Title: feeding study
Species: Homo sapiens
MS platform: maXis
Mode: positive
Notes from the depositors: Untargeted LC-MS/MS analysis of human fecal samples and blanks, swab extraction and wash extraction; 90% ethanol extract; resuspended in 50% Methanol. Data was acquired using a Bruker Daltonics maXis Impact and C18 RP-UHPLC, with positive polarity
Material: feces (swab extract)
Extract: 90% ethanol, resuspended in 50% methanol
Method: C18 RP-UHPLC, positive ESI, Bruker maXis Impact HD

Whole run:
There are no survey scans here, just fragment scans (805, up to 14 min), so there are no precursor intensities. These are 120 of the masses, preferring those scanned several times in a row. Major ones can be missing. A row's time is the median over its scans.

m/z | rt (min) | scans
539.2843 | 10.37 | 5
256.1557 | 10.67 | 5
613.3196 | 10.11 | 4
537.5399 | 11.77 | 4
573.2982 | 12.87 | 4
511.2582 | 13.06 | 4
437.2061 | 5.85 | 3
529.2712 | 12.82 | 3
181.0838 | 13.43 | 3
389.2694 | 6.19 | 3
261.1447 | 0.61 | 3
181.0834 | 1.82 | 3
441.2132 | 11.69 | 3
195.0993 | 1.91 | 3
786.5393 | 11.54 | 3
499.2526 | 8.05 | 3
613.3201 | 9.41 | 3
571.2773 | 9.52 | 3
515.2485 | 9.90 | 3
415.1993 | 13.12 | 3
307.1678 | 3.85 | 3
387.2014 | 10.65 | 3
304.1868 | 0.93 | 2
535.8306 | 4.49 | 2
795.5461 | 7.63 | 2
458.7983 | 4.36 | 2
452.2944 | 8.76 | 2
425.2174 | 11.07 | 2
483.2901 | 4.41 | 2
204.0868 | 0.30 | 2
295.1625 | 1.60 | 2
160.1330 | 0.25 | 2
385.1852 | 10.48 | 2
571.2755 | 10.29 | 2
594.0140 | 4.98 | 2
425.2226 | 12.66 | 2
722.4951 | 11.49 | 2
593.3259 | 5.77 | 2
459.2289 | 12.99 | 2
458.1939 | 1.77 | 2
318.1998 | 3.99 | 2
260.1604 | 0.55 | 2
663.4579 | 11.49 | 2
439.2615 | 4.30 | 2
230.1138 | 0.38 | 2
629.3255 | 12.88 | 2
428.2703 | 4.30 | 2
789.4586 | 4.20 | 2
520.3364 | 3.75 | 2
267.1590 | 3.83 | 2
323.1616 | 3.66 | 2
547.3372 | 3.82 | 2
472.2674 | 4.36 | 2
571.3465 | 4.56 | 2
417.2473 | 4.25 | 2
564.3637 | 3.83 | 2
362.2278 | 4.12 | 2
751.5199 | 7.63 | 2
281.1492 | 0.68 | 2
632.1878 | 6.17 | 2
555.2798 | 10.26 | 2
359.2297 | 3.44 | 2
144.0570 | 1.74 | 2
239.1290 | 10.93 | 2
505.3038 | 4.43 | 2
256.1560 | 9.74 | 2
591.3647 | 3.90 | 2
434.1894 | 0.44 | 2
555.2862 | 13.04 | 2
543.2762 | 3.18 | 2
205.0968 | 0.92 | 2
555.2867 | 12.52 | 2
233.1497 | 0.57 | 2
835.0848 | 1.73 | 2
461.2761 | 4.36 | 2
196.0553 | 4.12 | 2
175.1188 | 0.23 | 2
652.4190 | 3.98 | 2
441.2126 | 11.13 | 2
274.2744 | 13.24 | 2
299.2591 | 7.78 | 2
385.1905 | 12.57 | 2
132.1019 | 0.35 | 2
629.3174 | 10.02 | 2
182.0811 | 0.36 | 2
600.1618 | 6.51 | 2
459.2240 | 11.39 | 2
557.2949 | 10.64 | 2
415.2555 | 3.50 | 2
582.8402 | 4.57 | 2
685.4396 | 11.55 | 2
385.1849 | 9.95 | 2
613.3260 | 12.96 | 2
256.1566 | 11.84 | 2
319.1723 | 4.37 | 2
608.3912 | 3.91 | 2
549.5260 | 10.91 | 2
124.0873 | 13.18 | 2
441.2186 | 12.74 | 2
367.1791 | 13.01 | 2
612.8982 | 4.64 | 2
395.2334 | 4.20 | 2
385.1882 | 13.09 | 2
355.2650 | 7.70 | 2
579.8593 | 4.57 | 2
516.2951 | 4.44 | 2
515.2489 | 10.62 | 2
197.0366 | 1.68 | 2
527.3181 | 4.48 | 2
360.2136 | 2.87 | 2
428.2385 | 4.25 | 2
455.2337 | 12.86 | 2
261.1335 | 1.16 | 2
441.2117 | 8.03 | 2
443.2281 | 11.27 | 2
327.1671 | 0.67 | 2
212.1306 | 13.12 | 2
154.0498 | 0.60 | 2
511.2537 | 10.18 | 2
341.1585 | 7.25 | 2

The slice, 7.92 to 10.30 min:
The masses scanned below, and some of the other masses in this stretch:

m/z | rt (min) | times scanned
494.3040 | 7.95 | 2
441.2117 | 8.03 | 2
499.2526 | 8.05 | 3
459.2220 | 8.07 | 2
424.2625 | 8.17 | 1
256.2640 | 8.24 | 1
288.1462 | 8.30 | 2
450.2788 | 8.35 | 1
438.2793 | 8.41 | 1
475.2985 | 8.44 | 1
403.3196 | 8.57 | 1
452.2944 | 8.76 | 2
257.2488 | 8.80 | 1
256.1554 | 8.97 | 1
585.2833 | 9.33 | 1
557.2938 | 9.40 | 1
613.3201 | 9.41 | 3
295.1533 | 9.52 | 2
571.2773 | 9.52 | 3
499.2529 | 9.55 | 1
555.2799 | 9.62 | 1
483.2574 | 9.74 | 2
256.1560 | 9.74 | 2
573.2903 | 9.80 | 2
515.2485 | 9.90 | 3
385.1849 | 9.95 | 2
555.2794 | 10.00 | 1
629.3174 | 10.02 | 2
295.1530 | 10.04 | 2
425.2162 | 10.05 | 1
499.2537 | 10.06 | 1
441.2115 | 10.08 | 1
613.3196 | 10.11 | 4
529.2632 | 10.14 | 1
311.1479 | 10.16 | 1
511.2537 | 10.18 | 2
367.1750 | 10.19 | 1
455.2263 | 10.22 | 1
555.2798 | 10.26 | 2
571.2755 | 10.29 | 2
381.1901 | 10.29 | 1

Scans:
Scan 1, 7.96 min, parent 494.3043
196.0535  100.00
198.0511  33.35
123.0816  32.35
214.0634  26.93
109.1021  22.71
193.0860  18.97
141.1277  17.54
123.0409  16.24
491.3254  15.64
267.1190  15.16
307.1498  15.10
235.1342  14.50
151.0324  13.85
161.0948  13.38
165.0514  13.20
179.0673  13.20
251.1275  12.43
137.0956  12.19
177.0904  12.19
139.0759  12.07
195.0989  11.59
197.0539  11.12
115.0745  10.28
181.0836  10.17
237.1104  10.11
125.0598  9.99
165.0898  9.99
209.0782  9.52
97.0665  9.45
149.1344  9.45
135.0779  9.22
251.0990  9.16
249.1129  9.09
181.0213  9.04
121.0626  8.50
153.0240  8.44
Fragments with one fitting formula: 123.0816 C8H11O+, 109.1021 C8H13+.

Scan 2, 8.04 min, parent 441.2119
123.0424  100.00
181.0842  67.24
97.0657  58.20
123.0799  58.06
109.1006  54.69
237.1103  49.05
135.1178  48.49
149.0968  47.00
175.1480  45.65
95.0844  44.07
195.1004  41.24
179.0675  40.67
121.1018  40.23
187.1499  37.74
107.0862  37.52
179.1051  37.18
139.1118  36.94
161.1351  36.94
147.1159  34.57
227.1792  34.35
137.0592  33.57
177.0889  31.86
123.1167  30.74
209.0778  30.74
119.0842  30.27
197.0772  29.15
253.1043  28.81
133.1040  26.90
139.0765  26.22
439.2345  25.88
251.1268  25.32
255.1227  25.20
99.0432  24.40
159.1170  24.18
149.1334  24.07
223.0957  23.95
C20H34NaO9+; most likely C20H34O9 as [M+Na]+. No structure assigned. A better scan would help confirm this. (p = 0.81).
Peak assignments:
- 253.1043: C11H18NaO5+
- 209.0778: C9H14NaO4+
- 197.0772: C8H14NaO4+
- 187.1499: C14H19+
- 181.0842: C8H14NaO3+
- 179.0675: C8H12NaO3+
- 177.0889: C9H14NaO2+
- 175.1480: C13H19+
- 159.1170: C12H15+
- 149.1334: C11H17+
- 149.0968: C10H13O+
- 139.1118: C9H15O+
- 139.0765: C8H11O2+
- 137.0592: C8H9O2+
- 135.1178: C10H15+
- 123.1167: C9H15+
- 123.0799: C8H11O+
- 123.0424: C5H8NaO2+
- 121.1018: C9H13+
- 109.1006: C8H13+
- 107.0862: C8H11+
- 97.0657: C6H9O+

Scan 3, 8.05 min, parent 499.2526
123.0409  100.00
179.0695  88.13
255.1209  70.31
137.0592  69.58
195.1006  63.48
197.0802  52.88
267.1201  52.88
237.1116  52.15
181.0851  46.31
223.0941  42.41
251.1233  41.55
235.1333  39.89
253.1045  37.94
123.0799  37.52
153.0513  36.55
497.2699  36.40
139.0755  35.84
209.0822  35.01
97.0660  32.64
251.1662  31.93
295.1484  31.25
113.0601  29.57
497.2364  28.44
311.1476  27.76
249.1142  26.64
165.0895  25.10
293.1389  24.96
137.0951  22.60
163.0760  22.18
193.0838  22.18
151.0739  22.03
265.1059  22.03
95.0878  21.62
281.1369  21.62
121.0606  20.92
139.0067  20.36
Fragments with one fitting formula: 97.0660 C6H9O+. Candidate ion formulas, none certain: C23H40NaO10+ 0.13.

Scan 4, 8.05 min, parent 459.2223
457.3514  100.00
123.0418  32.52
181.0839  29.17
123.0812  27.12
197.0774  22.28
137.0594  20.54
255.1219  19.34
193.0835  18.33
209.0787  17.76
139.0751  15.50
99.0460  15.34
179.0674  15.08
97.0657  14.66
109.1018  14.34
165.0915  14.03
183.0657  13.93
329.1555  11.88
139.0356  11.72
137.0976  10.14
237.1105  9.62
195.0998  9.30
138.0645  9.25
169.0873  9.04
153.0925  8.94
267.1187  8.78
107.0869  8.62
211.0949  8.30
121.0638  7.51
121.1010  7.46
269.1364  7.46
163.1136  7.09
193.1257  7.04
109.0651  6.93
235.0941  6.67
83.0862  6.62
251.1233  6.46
Best ion formula, uncertain: C20H36NaO10+. Another ion of the same compound would help confirm this. (p = 0.84).
Peak assignments:
- 329.1555: C14H26NaO7+
- 267.1187: C12H20NaO5+
- 251.1233: C12H20NaO4+
- 235.0941: C11H16NaO4+
- 209.0787: C9H14NaO4+
- 197.0774: C8H14NaO4+
- 193.0835: C9H14NaO3+
- 183.0657: C9H11O4+
- 181.0839: C8H14NaO3+
- 179.0674: C8H12NaO3+
- 169.0873: C9H13O3+
- 165.0915: C10H13O2+
- 153.0925: C9H13O2+
- 139.0751: C8H11O2+
- 139.0356: C5H8NaO3+
- 137.0976: C9H13O+
- 137.0594: C8H9O2+
- 123.0812: C8H11O+
- 123.0418: C5H8NaO2+
- 121.1010: C9H13+
- 109.1018: C8H13+
- 109.0651: C7H9O+
- 107.0869: C8H11+
- 97.0657: C6H9O+
- 83.0862: C6H11+

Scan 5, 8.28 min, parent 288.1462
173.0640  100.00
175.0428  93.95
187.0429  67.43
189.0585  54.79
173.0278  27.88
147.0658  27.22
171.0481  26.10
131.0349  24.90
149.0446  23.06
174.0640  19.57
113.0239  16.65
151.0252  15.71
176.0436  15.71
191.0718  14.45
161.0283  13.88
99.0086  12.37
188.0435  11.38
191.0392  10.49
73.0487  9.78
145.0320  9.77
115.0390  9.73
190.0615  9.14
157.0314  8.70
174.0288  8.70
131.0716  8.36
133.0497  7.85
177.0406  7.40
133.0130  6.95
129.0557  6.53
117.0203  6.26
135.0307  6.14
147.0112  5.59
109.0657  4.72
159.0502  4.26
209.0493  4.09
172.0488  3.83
Fragments with one fitting formula: 115.0390 C5H7O3+, 113.0239 C5H5O3+, 99.0086 C4H3O3+.

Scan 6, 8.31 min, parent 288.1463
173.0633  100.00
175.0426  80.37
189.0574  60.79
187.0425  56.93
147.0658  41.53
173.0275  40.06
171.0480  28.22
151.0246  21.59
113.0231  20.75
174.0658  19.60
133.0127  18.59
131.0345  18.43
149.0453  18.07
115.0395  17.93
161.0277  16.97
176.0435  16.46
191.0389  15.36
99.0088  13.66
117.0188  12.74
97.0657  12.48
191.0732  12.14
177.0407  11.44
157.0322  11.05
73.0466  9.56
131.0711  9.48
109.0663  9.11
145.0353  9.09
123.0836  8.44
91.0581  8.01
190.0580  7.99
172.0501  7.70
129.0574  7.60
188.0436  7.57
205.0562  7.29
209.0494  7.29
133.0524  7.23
Fragments with one fitting formula: 109.0663 C7H9O+, 99.0088 C4H3O3+.

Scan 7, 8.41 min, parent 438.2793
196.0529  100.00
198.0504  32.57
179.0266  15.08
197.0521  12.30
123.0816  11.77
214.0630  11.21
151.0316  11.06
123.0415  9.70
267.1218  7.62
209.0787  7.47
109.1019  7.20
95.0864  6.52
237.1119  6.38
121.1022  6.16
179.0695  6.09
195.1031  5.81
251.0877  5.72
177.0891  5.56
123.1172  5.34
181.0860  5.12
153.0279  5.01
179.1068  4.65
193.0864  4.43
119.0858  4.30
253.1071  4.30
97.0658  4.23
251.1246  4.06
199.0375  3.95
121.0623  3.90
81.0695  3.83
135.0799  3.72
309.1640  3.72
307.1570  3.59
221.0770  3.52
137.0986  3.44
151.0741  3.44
Fragments with one fitting formula: 123.1172 C9H15+, 121.1022 C9H13+, 109.1019 C8H13+, 95.0864 C7H11+. Candidate ion formulas, none certain: C23H40N3O3S+ 0.12.

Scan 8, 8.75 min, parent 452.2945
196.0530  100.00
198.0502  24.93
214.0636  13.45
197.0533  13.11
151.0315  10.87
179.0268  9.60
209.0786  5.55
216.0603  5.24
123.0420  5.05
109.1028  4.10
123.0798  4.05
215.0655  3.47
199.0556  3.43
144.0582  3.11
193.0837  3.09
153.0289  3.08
Candidate ion formulas, none certain: C24H42N3O3S+ 0.11.

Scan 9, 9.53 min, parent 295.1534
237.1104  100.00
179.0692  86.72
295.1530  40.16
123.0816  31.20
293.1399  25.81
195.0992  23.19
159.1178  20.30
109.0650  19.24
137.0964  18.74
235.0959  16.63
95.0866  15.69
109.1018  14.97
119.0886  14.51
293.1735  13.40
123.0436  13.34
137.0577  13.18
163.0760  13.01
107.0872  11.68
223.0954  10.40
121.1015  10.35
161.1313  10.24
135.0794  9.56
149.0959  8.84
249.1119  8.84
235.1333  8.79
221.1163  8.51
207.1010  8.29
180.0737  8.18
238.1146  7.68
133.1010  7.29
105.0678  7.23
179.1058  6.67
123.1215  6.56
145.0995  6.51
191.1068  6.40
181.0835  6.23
Best ion formula, uncertain: C16H23O5+. This spectrum alone may not be enough to confirm it. (p = 0.57).
Peak assignments:
- 295.1530: precursor
- 249.1119: C14H17O4+
- 237.1104: C13H17O4+
- 235.1333: C14H19O3+
- 235.0959: C13H15O4+
- 223.0954: C12H15O4+
- 221.1163: C13H17O3+
- 207.1010: C12H15O3+
- 191.1068: C12H15O2+
- 179.1058: C11H15O2+
- 179.0692: C10H11O3+
- 163.0760: C10H11O2+
- 161.1313: C12H17+
- 159.1178: C12H15+
- 149.0959: C10H13O+
- 137.0964: C9H13O+
- 135.0794: C9H11O+
- 133.1010: C10H13+
- 123.0816: C8H11O+
- 123.0436: C7H7O2+
- 121.1015: C9H13+
- 109.1018: C8H13+
- 109.0650: C7H9O+
- 95.0866: C7H11+

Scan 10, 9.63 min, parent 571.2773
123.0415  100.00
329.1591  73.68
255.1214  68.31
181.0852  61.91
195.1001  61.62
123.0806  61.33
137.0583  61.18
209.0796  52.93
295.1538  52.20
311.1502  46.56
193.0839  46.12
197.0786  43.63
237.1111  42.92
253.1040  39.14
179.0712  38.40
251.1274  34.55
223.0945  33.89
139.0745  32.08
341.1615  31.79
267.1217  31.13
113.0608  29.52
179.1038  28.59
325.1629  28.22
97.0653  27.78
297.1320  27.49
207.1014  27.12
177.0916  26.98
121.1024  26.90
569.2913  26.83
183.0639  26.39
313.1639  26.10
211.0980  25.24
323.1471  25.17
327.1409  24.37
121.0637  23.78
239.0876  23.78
Fragments with one fitting formula: 121.1024 C9H13+, 113.0608 C6H9O2+.

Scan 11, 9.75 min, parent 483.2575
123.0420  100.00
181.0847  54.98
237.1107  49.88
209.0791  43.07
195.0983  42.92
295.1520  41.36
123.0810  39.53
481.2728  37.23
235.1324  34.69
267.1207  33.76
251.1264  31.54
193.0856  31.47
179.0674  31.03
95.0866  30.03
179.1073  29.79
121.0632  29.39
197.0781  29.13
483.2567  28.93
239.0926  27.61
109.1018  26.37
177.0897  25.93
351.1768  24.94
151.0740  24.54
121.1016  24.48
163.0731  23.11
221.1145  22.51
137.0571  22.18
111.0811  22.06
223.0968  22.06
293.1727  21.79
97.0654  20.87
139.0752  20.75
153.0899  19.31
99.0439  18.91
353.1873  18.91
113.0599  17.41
Fragments with one fitting formula: 121.1016 C9H13+, 109.1018 C8H13+, 95.0866 C7H11+. Candidate ion formulas, none certain: C23H40NaO9+ 0.14.

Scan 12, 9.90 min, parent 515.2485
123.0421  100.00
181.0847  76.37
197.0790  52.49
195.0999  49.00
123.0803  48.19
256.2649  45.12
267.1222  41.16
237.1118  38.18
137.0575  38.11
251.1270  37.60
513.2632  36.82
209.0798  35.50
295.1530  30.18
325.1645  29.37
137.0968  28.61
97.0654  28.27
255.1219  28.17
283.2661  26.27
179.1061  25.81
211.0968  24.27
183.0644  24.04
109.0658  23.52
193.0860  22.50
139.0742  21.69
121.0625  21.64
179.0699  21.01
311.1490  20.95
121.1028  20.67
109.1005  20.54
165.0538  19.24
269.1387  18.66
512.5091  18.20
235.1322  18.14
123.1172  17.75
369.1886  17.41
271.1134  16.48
Mass differences fit C6H10O4 to 369.1886. Fragments with one fitting formula: 123.1172 C9H15+, 121.1028 C9H13+.

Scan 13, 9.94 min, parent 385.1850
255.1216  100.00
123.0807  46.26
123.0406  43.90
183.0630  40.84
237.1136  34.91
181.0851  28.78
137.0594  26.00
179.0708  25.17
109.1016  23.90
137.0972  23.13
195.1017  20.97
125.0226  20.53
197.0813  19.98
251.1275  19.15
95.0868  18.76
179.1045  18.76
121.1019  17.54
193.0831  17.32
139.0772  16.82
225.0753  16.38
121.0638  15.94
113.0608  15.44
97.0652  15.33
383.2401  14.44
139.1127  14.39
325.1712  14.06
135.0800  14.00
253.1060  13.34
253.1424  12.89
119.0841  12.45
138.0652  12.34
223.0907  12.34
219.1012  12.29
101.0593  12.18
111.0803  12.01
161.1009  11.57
Mass differences fit C5H8O4 to 253.1424. Fragments with one fitting formula: 121.1019 C9H13+, 109.1016 C8H13+, 95.0868 C7H11+.

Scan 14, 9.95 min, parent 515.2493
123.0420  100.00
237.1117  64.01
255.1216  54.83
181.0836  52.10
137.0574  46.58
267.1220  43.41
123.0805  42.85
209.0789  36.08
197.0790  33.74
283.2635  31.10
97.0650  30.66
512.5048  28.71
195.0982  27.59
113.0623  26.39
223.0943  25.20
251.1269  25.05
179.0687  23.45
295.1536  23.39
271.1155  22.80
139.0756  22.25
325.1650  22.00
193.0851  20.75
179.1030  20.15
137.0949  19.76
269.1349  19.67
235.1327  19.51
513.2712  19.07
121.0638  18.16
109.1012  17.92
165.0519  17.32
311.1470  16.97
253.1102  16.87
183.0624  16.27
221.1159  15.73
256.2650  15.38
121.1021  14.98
Fragments with one fitting formula: 121.1021 C9H13+, 109.1012 C8H13+.

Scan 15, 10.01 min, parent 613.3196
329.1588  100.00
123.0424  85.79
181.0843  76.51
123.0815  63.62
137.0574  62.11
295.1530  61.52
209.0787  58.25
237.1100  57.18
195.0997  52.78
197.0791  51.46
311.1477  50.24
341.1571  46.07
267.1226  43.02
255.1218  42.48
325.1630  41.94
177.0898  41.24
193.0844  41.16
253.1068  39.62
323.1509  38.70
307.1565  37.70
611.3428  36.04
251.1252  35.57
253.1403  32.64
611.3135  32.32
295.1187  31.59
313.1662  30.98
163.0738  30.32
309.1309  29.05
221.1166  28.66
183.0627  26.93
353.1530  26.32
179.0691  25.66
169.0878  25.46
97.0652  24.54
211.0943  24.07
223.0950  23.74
Unknown.

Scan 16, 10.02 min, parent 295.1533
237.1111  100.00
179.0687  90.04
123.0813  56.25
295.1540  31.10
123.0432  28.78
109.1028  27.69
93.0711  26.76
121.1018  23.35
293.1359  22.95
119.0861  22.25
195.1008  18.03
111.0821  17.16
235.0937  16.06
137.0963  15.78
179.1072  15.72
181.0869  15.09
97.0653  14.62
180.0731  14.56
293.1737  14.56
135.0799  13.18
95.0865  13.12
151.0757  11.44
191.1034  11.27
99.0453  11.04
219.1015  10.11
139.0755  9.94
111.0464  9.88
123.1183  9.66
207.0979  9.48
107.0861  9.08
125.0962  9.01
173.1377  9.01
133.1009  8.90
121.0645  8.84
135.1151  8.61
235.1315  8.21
Best ion formula, uncertain: C14H24NaO5+. A better scan would help confirm this. (p = 0.74).
Peak assignments:
- 295.1540: precursor
- 235.1315: C12H20NaO3+
- 235.0937: C11H16NaO4+
- 207.0979: C10H16NaO3+
- 191.1034: C10H16NaO2+
- 181.0869: C10H13O3+
- 179.1072: C11H15O2+
- 179.0687: C8H12NaO3+
- 151.0757: C9H11O2+
- 139.0755: C8H11O2+
- 137.0963: C9H13O+
- 135.0799: C9H11O+
- 133.1009: C10H13+
- 125.0962: C8H13O+
- 123.1183: C9H15+
- 123.0813: C8H11O+
- 121.1018: C9H13+
- 121.0645: C8H9O+
- 119.0861: C9H11+
- 109.1028: C8H13+
- 107.0861: C8H11+
- 99.0453: C5H7O2+
- 97.0653: C6H9O+
- 95.0865: C7H11+
- 93.0711: C7H9+

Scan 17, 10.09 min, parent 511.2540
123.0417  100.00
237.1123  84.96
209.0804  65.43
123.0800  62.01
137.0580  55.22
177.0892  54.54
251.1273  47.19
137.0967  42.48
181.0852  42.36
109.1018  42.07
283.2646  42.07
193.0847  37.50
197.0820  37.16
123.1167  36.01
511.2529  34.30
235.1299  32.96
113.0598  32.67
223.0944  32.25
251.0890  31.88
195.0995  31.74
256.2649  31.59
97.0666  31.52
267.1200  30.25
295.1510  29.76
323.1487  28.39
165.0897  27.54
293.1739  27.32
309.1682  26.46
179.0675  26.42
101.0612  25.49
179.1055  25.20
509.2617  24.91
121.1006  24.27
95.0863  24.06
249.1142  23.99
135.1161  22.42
Fragments with one fitting formula: 109.1018 C8H13+, 101.0612 C5H9O2+, 95.0863 C7H11+.

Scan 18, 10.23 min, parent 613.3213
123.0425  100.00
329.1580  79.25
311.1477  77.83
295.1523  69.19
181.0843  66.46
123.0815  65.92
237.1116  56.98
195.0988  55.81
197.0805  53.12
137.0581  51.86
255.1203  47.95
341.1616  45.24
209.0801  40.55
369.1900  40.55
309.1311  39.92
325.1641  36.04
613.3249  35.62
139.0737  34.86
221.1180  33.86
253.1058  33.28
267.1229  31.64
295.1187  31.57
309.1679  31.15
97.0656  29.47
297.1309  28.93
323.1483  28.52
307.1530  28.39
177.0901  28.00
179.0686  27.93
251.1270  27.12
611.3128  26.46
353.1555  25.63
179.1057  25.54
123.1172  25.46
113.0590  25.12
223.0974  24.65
Fragments with one fitting formula: 123.1172 C9H15+.

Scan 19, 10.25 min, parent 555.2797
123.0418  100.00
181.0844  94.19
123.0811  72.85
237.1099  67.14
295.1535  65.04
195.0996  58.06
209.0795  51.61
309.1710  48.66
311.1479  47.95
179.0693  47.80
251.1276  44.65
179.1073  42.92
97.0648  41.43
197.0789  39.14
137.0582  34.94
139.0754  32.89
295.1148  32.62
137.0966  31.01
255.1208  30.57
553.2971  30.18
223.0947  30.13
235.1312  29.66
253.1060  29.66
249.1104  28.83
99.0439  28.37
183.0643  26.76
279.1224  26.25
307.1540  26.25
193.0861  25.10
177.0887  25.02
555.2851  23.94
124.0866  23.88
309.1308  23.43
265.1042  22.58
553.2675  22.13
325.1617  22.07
Candidate ion formulas, none certain: C26H44NaO11+ 0.11.

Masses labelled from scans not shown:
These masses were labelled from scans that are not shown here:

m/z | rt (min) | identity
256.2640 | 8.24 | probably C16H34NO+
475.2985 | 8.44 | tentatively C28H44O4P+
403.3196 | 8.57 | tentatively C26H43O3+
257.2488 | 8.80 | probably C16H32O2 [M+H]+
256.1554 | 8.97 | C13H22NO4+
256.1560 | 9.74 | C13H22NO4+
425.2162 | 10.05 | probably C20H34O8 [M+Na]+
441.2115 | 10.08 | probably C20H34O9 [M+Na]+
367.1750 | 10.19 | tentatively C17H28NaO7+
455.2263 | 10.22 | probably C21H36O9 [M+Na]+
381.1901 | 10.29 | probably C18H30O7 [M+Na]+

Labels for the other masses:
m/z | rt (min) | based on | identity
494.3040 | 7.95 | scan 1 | not assigned
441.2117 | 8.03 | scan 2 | probably C20H34O9 [M+Na]+
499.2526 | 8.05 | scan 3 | not assigned
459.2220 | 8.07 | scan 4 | tentatively C20H36NaO10+
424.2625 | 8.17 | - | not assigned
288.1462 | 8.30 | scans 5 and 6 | not assigned
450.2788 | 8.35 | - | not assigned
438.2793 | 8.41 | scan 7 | not assigned
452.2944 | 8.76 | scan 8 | not assigned
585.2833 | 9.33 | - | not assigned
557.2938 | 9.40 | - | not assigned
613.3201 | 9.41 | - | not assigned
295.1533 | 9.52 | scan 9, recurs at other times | tentatively C16H23O5+ (perhaps background, or a peak's tail)
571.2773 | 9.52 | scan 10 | not assigned
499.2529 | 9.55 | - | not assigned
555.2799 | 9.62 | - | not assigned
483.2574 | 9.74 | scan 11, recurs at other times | not assigned (perhaps background, or a peak's tail)
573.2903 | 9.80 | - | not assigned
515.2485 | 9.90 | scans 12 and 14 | not assigned
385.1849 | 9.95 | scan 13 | not assigned
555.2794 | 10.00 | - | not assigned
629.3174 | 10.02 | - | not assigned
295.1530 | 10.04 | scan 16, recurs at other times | tentatively C14H24NaO5+ (perhaps background, or a peak's tail)
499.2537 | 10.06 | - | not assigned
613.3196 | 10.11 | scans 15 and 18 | not assigned
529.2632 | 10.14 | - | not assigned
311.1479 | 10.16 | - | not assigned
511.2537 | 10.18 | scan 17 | not assigned
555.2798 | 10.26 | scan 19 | not assigned
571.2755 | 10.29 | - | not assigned